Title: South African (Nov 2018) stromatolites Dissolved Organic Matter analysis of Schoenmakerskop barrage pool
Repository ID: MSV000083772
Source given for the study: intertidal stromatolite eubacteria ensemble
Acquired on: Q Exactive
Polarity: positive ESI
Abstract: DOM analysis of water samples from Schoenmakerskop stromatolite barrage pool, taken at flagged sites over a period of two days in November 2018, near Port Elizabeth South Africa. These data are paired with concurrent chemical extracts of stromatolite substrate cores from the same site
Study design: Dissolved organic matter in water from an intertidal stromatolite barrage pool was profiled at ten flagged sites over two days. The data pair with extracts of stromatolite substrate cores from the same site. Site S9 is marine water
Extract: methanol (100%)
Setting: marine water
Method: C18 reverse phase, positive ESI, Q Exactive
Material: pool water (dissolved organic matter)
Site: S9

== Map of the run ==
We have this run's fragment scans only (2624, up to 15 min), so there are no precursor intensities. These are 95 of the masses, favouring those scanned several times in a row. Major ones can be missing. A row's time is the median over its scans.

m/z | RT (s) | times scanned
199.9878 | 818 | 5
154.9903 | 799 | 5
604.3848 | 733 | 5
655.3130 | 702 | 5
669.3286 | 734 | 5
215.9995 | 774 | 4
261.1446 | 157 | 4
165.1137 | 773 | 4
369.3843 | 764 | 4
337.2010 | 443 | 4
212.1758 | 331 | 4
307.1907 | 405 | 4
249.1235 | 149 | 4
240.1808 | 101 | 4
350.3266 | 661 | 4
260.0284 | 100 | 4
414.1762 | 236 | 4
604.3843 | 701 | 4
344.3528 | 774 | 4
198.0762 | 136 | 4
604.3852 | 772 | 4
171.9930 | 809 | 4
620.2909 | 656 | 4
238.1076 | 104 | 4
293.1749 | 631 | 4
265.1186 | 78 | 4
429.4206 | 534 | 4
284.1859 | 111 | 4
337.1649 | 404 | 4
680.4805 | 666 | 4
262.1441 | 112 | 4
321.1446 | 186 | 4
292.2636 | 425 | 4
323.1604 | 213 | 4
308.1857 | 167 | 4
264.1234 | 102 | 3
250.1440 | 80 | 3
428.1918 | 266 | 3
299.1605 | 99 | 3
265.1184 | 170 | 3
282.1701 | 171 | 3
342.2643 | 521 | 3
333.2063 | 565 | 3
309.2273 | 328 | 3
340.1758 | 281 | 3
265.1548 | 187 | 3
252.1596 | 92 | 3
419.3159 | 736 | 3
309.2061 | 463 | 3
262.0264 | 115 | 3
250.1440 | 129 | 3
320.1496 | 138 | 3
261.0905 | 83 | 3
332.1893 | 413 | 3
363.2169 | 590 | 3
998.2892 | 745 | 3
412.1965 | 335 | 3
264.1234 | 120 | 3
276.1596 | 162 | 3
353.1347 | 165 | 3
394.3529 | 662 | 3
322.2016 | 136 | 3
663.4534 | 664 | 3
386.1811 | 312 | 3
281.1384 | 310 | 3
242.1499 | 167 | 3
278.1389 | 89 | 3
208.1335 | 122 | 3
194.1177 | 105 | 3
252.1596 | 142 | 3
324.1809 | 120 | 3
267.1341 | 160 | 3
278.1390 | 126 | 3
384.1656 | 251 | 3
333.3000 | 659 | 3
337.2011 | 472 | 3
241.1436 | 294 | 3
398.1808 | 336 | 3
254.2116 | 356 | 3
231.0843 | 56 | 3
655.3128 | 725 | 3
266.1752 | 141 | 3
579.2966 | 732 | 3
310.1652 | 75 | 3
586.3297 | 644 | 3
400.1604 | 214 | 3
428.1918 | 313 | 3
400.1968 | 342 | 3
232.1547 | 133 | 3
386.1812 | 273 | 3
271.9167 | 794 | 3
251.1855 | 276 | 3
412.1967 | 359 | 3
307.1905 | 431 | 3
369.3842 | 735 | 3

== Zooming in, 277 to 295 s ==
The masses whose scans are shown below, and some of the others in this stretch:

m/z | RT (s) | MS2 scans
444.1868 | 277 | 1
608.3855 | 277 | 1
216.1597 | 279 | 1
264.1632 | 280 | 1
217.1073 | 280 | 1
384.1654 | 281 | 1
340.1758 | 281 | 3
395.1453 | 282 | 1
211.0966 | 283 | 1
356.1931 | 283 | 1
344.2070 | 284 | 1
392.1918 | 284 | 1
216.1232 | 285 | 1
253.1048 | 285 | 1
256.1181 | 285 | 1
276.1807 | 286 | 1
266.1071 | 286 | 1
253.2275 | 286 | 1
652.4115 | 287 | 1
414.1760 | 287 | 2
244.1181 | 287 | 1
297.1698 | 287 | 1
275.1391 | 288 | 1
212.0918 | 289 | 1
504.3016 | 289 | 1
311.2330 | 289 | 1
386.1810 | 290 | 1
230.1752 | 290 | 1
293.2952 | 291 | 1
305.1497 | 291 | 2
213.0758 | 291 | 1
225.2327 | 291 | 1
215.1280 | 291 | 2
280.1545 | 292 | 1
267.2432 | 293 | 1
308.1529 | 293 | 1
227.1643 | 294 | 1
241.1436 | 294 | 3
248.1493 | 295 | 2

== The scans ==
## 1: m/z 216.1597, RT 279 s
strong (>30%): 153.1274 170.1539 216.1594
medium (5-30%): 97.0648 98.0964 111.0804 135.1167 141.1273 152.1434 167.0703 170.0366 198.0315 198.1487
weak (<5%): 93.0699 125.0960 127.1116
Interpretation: C11H22NO3+; most likely C11H21NO3 as [M+H]+. No structure assigned.
Peak formulas, by exact mass: 93.0699: C7H9+; 97.0648: C6H9O+; 98.0964: C6H12N+; 111.0804: C7H11O+; 125.0960: C8H13O+ (loss of C3H9NO2); 127.1116: C8H15O+ (loss of C3H7NO2); 135.1167: C10H15+; 141.1273: C9H17O+ (loss of C2H5NO2); 152.1434: C10H18N+ (loss of CH2O2 + H2O); 153.1274: C10H17O+ (loss of CH5NO2); 170.1539: C10H20NO+ (loss of CH2O2); 198.1487: C11H20NO2+ (loss of H2O); 216.1594: C11H22NO3+ precursor

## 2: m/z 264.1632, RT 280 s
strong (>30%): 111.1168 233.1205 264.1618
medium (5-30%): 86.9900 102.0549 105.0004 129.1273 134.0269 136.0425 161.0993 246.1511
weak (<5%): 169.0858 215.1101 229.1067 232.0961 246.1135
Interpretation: C12H26NO3S+; most likely C12H25NO3S as [M+H]+. No structure assigned.
Peak formulas, by exact mass: 86.9900: C3H3OS+; 102.0549: C4H8NO2+; 105.0004: C3H5O2S+; 111.1168: C8H15+; 129.1273: C8H17O+; 134.0269: C4H8NO2S+; 136.0425: C4H10NO2S+; 161.0993: C8H17OS+; 233.1205: C11H21O3S+ (loss of CH5N); 264.1618: C12H26NO3S+ precursor

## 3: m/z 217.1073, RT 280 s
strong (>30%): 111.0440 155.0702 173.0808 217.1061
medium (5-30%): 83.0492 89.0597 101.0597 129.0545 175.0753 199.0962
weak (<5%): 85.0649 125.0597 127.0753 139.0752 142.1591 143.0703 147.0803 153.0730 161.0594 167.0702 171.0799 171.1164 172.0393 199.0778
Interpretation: Ion formula C10H17O5+; adduct and structure open.
Peak formulas, by exact mass: 83.0492: C5H7O+; 89.0597: C4H9O2+; 101.0597: C5H9O2+; 111.0440: C6H7O2+; 125.0597: C7H9O2+ (loss of C3H8O3); 127.0753: C7H11O2+ (loss of C3H6O3); 129.0545: C6H9O3+ (loss of C4H8O2); 143.0703: C7H11O3+ (loss of C3H6O2); 155.0702: C8H11O3+ (loss of C2H6O2); 173.0808: C8H13O4+ (loss of C2H4O); 199.0962: C10H15O4+ (loss of H2O); 217.1061: C10H17O5+ precursor

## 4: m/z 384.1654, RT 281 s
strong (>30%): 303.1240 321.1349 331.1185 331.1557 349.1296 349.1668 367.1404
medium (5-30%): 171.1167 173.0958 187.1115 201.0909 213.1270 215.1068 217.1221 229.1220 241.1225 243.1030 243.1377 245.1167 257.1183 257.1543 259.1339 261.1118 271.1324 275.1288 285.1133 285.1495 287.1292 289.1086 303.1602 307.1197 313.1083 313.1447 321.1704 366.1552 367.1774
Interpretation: C18H26NO8+; most likely C18H22O8 as [M+NH4]+. No structure assigned.

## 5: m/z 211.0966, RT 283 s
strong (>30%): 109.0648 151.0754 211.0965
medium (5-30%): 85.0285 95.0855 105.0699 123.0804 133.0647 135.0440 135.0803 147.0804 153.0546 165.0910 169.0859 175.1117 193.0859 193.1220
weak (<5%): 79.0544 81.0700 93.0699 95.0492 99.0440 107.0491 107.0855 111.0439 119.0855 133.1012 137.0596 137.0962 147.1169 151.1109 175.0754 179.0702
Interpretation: C11H15O4+; most likely C11H14O4 as [M+H]+. No structure assigned.
Peak formulas, by exact mass: 81.0700: C6H9+; 85.0285: C4H5O2+; 95.0492: C6H7O+; 95.0855: C7H11+; 105.0699: C8H9+; 109.0648: C7H9O+; 119.0855: C9H11+ (loss of C2H4O4); 123.0804: C8H11O+ (loss of C3H4O3); 133.0647: C9H9O+ (loss of C2H6O3); 135.0440: C8H7O2+ (loss of C3H8O2); 135.0803: C9H11O+ (loss of C2H4O3); 147.0804: C10H11O+ (loss of CH2O2 + H2O); 151.0754: C9H11O2+ (loss of C2H4O2); 153.0546: C8H9O3+ (loss of C3H6O); 165.0910: C10H13O2+ (loss of CH2O2); 169.0859: C9H13O3+ (loss of C2H2O); 193.0859: C11H13O3+ (loss of H2O); 211.0965: C11H15O4+ precursor

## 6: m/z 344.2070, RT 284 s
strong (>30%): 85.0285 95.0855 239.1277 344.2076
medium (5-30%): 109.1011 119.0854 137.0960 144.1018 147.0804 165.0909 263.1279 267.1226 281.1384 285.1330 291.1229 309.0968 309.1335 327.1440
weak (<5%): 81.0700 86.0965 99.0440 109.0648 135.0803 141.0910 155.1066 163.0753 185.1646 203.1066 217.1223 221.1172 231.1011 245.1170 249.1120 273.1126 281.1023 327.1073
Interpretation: Level 3: CAR 10:2;O2 | C17H29NO6 | [M+H]+. The places of the oxygens and of any double bond are not determined.
Peak formulas, by exact mass: 81.0700: C6H9+; 85.0285: C4H5O2+; 86.0965: C5H12N+; 95.0855: C7H11+; 99.0440: C5H7O2+; 109.0648: C7H9O+; 109.1011: C8H13+; 119.0854: C9H11+; 135.0803: C9H11O+; 137.0960: C9H13O+; 141.0910: C8H13O2+; 144.1018: C7H14NO2+; 147.0804: C10H11O+; 155.1066: C9H15O2+; 163.0753: C10H11O2+; 165.0909: C10H13O2+; 217.1223: C14H17O2+; 231.1011: C14H15O3+; 239.1277: C13H19O4+; 245.1170: C15H17O3+; 249.1120: C14H17O4+; 263.1279: C15H19O4+; 267.1226: C14H19O5+; 281.1384: C15H21O5+; 285.1330: C14H21O6+ (loss of C3H9N); 344.2076: C17H30NO6+ precursor

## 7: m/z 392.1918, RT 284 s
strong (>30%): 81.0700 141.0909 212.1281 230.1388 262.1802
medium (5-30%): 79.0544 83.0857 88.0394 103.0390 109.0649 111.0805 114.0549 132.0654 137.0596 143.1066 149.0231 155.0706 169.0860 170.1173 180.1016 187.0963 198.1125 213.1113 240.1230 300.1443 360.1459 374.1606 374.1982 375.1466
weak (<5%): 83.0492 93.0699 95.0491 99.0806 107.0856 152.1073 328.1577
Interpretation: Ion formula probably C17H30NO9+.
Peak formulas, by exact mass: 79.0544: C6H7+; 81.0700: C6H9+; 83.0492: C5H7O+; 83.0857: C6H11+; 88.0394: C3H6NO2+; 93.0699: C7H9+; 95.0491: C6H7O+; 99.0806: C6H11O+; 103.0390: C4H7O3+; 107.0856: C8H11+; 109.0649: C7H9O+; 111.0805: C7H11O+; 114.0549: C5H8NO2+; 132.0654: C5H10NO3+; 137.0596: C8H9O2+; 141.0909: C8H13O2+; 143.1066: C8H15O2+; 149.0231: C8H5O3+; 152.1073: C9H14NO+; 155.0706: C8H11O3+; 169.0860: C9H13O3+; 170.1173: C9H16NO2+; 180.1016: C10H14NO2+; 187.0963: C9H15O4+; 198.1125: C10H16NO3+; 212.1281: C11H18NO3+; 213.1113: C11H17O4+; 230.1388: C11H20NO4+; 240.1230: C12H18NO4+; 262.1802: C16H24NO2+; 300.1443: C14H22NO6+ (loss of C3H8O3)

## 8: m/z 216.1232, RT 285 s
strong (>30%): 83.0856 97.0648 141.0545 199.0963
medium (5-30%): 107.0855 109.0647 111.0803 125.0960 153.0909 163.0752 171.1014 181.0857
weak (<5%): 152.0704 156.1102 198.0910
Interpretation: C10H18NO4+; most likely C10H14O4 as [M+NH4]+. No structure assigned.
Peak formulas, by exact mass: 83.0856: C6H11+; 97.0648: C6H9O+; 107.0855: C8H11+; 109.0647: C7H9O+; 111.0803: C7H11O+; 125.0960: C8H13O+ (loss of C2H5NO3); 141.0545: C7H9O3+ (loss of C3H9NO); 153.0909: C9H13O2+ (loss of CH5NO2); 163.0752: C10H11O2+ (loss of 2 H2O + NH3); 171.1014: C9H15O3+ (loss of CH3NO); 181.0857: C10H13O3+ (loss of H2O + NH3); 199.0963: C10H15O4+ (loss of NH3)

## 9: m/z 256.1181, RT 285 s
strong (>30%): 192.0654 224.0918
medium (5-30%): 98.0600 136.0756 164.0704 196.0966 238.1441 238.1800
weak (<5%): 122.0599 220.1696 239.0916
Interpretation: C12H18NO5+; most likely C12H17NO5 as [M+H]+. No structure assigned.
Peak formulas, by exact mass: 98.0600: C5H8NO+; 136.0756: C8H10NO+; 164.0704: C9H10NO2+ (loss of C3H8O3); 192.0654: C10H10NO3+; 196.0966: C10H14NO3+ (loss of C2H4O2); 224.0918: C11H14NO4+ (loss of CH4O)
Possible structures for C12H17NO5 [M+H]+ (probability): COC(=O)CCC1(C)C=C(CC(=O)OC)NC1=O (8%); COC(=O)C=C1CNC(=O)C1(C)CCC(=O)OC (6%); COC(=O)CCC1C(=O)NC2(C)OC(=O)CC12C (4%); other (82%)

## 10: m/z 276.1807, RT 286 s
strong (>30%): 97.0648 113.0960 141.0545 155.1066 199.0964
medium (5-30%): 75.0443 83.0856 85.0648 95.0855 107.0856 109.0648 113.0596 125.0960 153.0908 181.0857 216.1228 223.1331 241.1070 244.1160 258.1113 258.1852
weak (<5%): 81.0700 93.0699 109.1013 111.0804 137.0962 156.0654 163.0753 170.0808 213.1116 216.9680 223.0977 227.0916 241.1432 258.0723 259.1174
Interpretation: C13H26NO5+; most likely C13H22O5 as [M+NH4]+. No structure assigned.
Peak formulas, by exact mass: 75.0443: C3H7O2+; 81.0700: C6H9+; 83.0856: C6H11+; 85.0648: C5H9O+; 95.0855: C7H11+; 97.0648: C6H9O+; 107.0856: C8H11+; 109.0648: C7H9O+; 113.0596: C6H9O2+; 113.0960: C7H13O+; 125.0960: C8H13O+; 137.0962: C9H13O+; 141.0545: C7H9O3+; 155.1066: C9H15O2+; 163.0753: C10H11O2+; 181.0857: C10H13O3+; 199.0964: C10H15O4+; 216.1228: C10H18NO4+ (loss of C3H8O); 223.1331: C13H19O3+ (loss of 2 H2O + NH3)

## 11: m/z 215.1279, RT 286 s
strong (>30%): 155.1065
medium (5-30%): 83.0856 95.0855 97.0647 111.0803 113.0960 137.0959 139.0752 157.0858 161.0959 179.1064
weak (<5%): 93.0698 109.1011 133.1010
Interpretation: Ion formula C11H19O4+; adduct and structure open.
Peak formulas, by exact mass: 83.0856: C6H11+; 93.0698: C7H9+; 95.0855: C7H11+; 97.0647: C6H9O+; 111.0803: C7H11O+; 113.0960: C7H13O+; 133.1010: C10H13+; 137.0959: C9H13O+ (loss of C2H6O3); 139.0752: C8H11O2+ (loss of C3H8O2); 155.1065: C9H15O2+ (loss of C2H4O2); 157.0858: C8H13O3+ (loss of C3H6O); 161.0959: C11H13O+ (loss of 3 H2O); 179.1064: C11H15O2+ (loss of 2 H2O)

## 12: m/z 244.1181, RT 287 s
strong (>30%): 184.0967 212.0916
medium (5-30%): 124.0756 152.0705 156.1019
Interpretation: Ion formula C11H18NO5+; adduct and structure open.
Peak formulas, by exact mass: 124.0756: C7H10NO+; 152.0705: C8H10NO2+ (loss of C3H8O3); 156.1019: C8H14NO2+ (loss of C3H4O3); 184.0967: C9H14NO3+ (loss of C2H4O2); 212.0916: C10H14NO4+ (loss of CH4O)

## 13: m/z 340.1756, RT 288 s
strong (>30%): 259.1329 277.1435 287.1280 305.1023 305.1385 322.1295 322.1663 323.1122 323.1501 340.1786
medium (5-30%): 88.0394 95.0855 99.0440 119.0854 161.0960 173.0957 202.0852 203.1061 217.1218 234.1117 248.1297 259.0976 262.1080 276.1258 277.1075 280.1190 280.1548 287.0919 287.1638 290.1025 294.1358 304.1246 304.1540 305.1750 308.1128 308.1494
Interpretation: Precursor loses CH4O to 308.1494, H2O + NH3 to 305.1385, 2 H2O to 304.1540, C2H4O2 to 280.1548. Small ions: 119.0854 C9H11+, 99.0440 C5H7O2+, 95.0855 C7H11+, 88.0394 C3H6NO2+. No confident formula. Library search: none.

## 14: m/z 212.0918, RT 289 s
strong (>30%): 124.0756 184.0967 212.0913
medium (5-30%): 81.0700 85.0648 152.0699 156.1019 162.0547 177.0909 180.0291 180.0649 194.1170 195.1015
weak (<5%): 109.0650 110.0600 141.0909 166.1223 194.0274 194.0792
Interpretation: Ion formula C10H14NO4+; adduct and structure open.
Peak formulas, by exact mass: 81.0700: C6H9+; 85.0648: C5H9O+; 109.0650: C7H9O+; 124.0756: C7H10NO+ (loss of C3H4O3); 141.0909: C8H13O2+ (loss of C2HNO2); 152.0699: C8H10NO2+ (loss of C2H4O2); 156.1019: C8H14NO2+ (loss of C2O2); 162.0547: C9H8NO2+; 180.0649: C9H10NO3+ (loss of CH4O); 184.0967: C9H14NO3+ (loss of CO); 212.0913: C10H14NO4+ precursor

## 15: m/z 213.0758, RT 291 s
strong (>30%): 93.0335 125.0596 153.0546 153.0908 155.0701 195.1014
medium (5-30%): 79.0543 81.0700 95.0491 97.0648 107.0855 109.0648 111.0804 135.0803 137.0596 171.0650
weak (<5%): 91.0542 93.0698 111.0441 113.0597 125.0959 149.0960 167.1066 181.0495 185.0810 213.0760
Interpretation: C10H13O5+; most likely C10H12O5 as [M+H]+. No structure assigned.
Peak formulas, by exact mass: 79.0543: C6H7+; 81.0700: C6H9+; 93.0335: C6H5O+; 93.0698: C7H9+; 95.0491: C6H7O+; 97.0648: C6H9O+; 107.0855: C8H11+; 109.0648: C7H9O+; 111.0804: C7H11O+; 113.0597: C6H9O2+; 125.0596: C7H9O2+ (loss of C3H4O3); 125.0959: C8H13O+ (loss of C2O4); 135.0803: C9H11O+ (loss of CH2O4); 137.0596: C8H9O2+ (loss of C2H4O3); 153.0546: C8H9O3+ (loss of C2H4O2); 155.0701: C8H11O3+ (loss of C2H2O2); 171.0650: C8H11O4+ (loss of C2H2O); 213.0760: C10H13O5+ precursor

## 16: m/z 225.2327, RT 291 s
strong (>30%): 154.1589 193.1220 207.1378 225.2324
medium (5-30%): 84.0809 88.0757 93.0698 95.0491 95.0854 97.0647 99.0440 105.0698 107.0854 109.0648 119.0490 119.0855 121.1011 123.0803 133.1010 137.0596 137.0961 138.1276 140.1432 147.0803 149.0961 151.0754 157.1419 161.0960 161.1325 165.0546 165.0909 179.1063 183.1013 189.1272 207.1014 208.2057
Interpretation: Ion formula probably C14H29N2+. This spectrum alone may not be enough to confirm it. Some main peaks are unassigned, so the spectrum may be mixed.

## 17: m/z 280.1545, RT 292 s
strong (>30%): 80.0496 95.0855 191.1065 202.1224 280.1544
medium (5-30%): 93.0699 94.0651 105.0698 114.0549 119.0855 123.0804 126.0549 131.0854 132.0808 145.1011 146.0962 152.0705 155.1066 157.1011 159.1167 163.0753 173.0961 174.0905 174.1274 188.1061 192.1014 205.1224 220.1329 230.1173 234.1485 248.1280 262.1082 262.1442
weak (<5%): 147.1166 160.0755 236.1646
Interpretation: Ion formula C15H22NO4+; adduct and structure open.
Peak formulas, by exact mass: 80.0496: C5H6N+; 93.0699: C7H9+; 94.0651: C6H8N+; 95.0855: C7H11+; 105.0698: C8H9+; 114.0549: C5H8NO2+; 119.0855: C9H11+; 123.0804: C8H11O+; 126.0549: C6H8NO2+; 131.0854: C10H11+; 132.0808: C9H10N+; 145.1011: C11H13+; 146.0962: C10H12N+; 147.1166: C11H15+; 152.0705: C8H10NO2+; 155.1066: C9H15O2+; 157.1011: C12H13+; 159.1167: C12H15+; 160.0755: C10H10NO+; 163.0753: C10H11O2+; 173.0961: C12H13O+; 174.0905: C11H12NO+; 174.1274: C12H16N+; 188.1061: C12H14NO+ (loss of C3H8O3); 191.1065: C12H15O2+ (loss of C3H7NO2); 192.1014: C11H14NO2+ (loss of C4H8O2); 202.1224: C13H16NO+ (loss of C2H6O3); 205.1224: C13H17O2+ (loss of C2H5NO2); 220.1329: C13H18NO2+ (loss of C2H4O2); 230.1173: C14H16NO2+; 234.1485: C14H20NO2+ (loss of CH2O2); 236.1646: C14H22NO2+ (loss of CO2); 248.1280: C14H18NO3+ (loss of CH4O); 262.1442: C15H20NO3+ (loss of H2O); 280.1544: C15H22NO4+ precursor

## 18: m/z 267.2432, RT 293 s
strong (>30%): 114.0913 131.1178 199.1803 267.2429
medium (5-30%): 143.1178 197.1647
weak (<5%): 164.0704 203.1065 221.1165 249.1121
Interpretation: C16H31N2O+; most likely C16H30N2O as [M+H]+. No structure assigned.
Peak formulas, by exact mass: 114.0913: C6H12NO+; 131.1178: C6H15N2O+; 143.1178: C7H15N2O+; 197.1647: C11H21N2O+ (loss of C5H10); 199.1803: C11H23N2O+ (loss of C5H8); 267.2429: C16H31N2O+ precursor

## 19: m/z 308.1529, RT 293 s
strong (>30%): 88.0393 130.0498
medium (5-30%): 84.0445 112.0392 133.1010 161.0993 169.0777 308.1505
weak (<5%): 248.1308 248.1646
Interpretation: Formula only (level 4): C13H25NO5S, [M+H]+.
Peak formulas, by exact mass: 84.0445: C4H6NO+; 88.0393: C3H6NO2+; 112.0392: C5H6NO2+; 130.0498: C5H8NO3+; 133.1010: C10H13+; 161.0993: C8H17OS+; 248.1308: C11H22NO3S+ (loss of C2H4O2); 308.1505: C13H26NO5S+ precursor

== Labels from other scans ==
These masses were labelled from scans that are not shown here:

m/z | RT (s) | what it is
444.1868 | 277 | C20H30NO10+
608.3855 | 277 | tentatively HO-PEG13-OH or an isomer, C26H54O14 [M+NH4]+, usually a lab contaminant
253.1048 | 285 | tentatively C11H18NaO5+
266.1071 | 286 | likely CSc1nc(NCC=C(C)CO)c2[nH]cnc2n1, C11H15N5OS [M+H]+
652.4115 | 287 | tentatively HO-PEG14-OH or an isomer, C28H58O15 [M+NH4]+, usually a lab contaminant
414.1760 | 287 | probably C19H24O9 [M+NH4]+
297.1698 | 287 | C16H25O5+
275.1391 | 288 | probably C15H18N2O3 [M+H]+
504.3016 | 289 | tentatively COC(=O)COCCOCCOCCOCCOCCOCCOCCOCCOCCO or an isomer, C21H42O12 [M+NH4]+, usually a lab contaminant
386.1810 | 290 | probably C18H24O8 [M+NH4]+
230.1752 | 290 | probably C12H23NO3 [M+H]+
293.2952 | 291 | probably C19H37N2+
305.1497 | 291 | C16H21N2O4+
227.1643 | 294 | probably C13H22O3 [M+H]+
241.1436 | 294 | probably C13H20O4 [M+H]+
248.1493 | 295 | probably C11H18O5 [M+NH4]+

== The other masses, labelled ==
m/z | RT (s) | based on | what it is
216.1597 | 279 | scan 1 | probably C11H21NO3 [M+H]+
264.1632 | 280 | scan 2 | probably C12H25NO3S [M+H]+
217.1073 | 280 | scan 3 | C10H17O5+
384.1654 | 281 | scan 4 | probably C18H22O8 [M+NH4]+
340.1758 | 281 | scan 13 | unknown
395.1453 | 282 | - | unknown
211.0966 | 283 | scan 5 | probably C11H14O4 [M+H]+
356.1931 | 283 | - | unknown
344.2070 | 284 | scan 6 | CAR 10:2;O2, C17H29NO6 [M+H]+
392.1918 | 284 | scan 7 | tentatively C17H30NO9+
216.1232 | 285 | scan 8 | probably C10H14O4 [M+NH4]+
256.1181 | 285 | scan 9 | probably C12H17NO5 [M+H]+
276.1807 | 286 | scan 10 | probably C13H22O5 [M+NH4]+
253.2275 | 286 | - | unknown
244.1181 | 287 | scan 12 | C11H18NO5+
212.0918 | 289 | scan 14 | C10H14NO4+
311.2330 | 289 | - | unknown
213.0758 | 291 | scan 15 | probably C10H12O5 [M+H]+
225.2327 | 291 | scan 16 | tentatively C14H29N2+ (the spectrum may be mixed)
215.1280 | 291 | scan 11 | C11H19O4+
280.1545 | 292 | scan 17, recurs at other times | C15H22NO4+ (perhaps background, or a peak's tail)
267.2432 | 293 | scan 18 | probably C16H30N2O [M+H]+
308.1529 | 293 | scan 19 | probably C13H25NO5S [M+H]+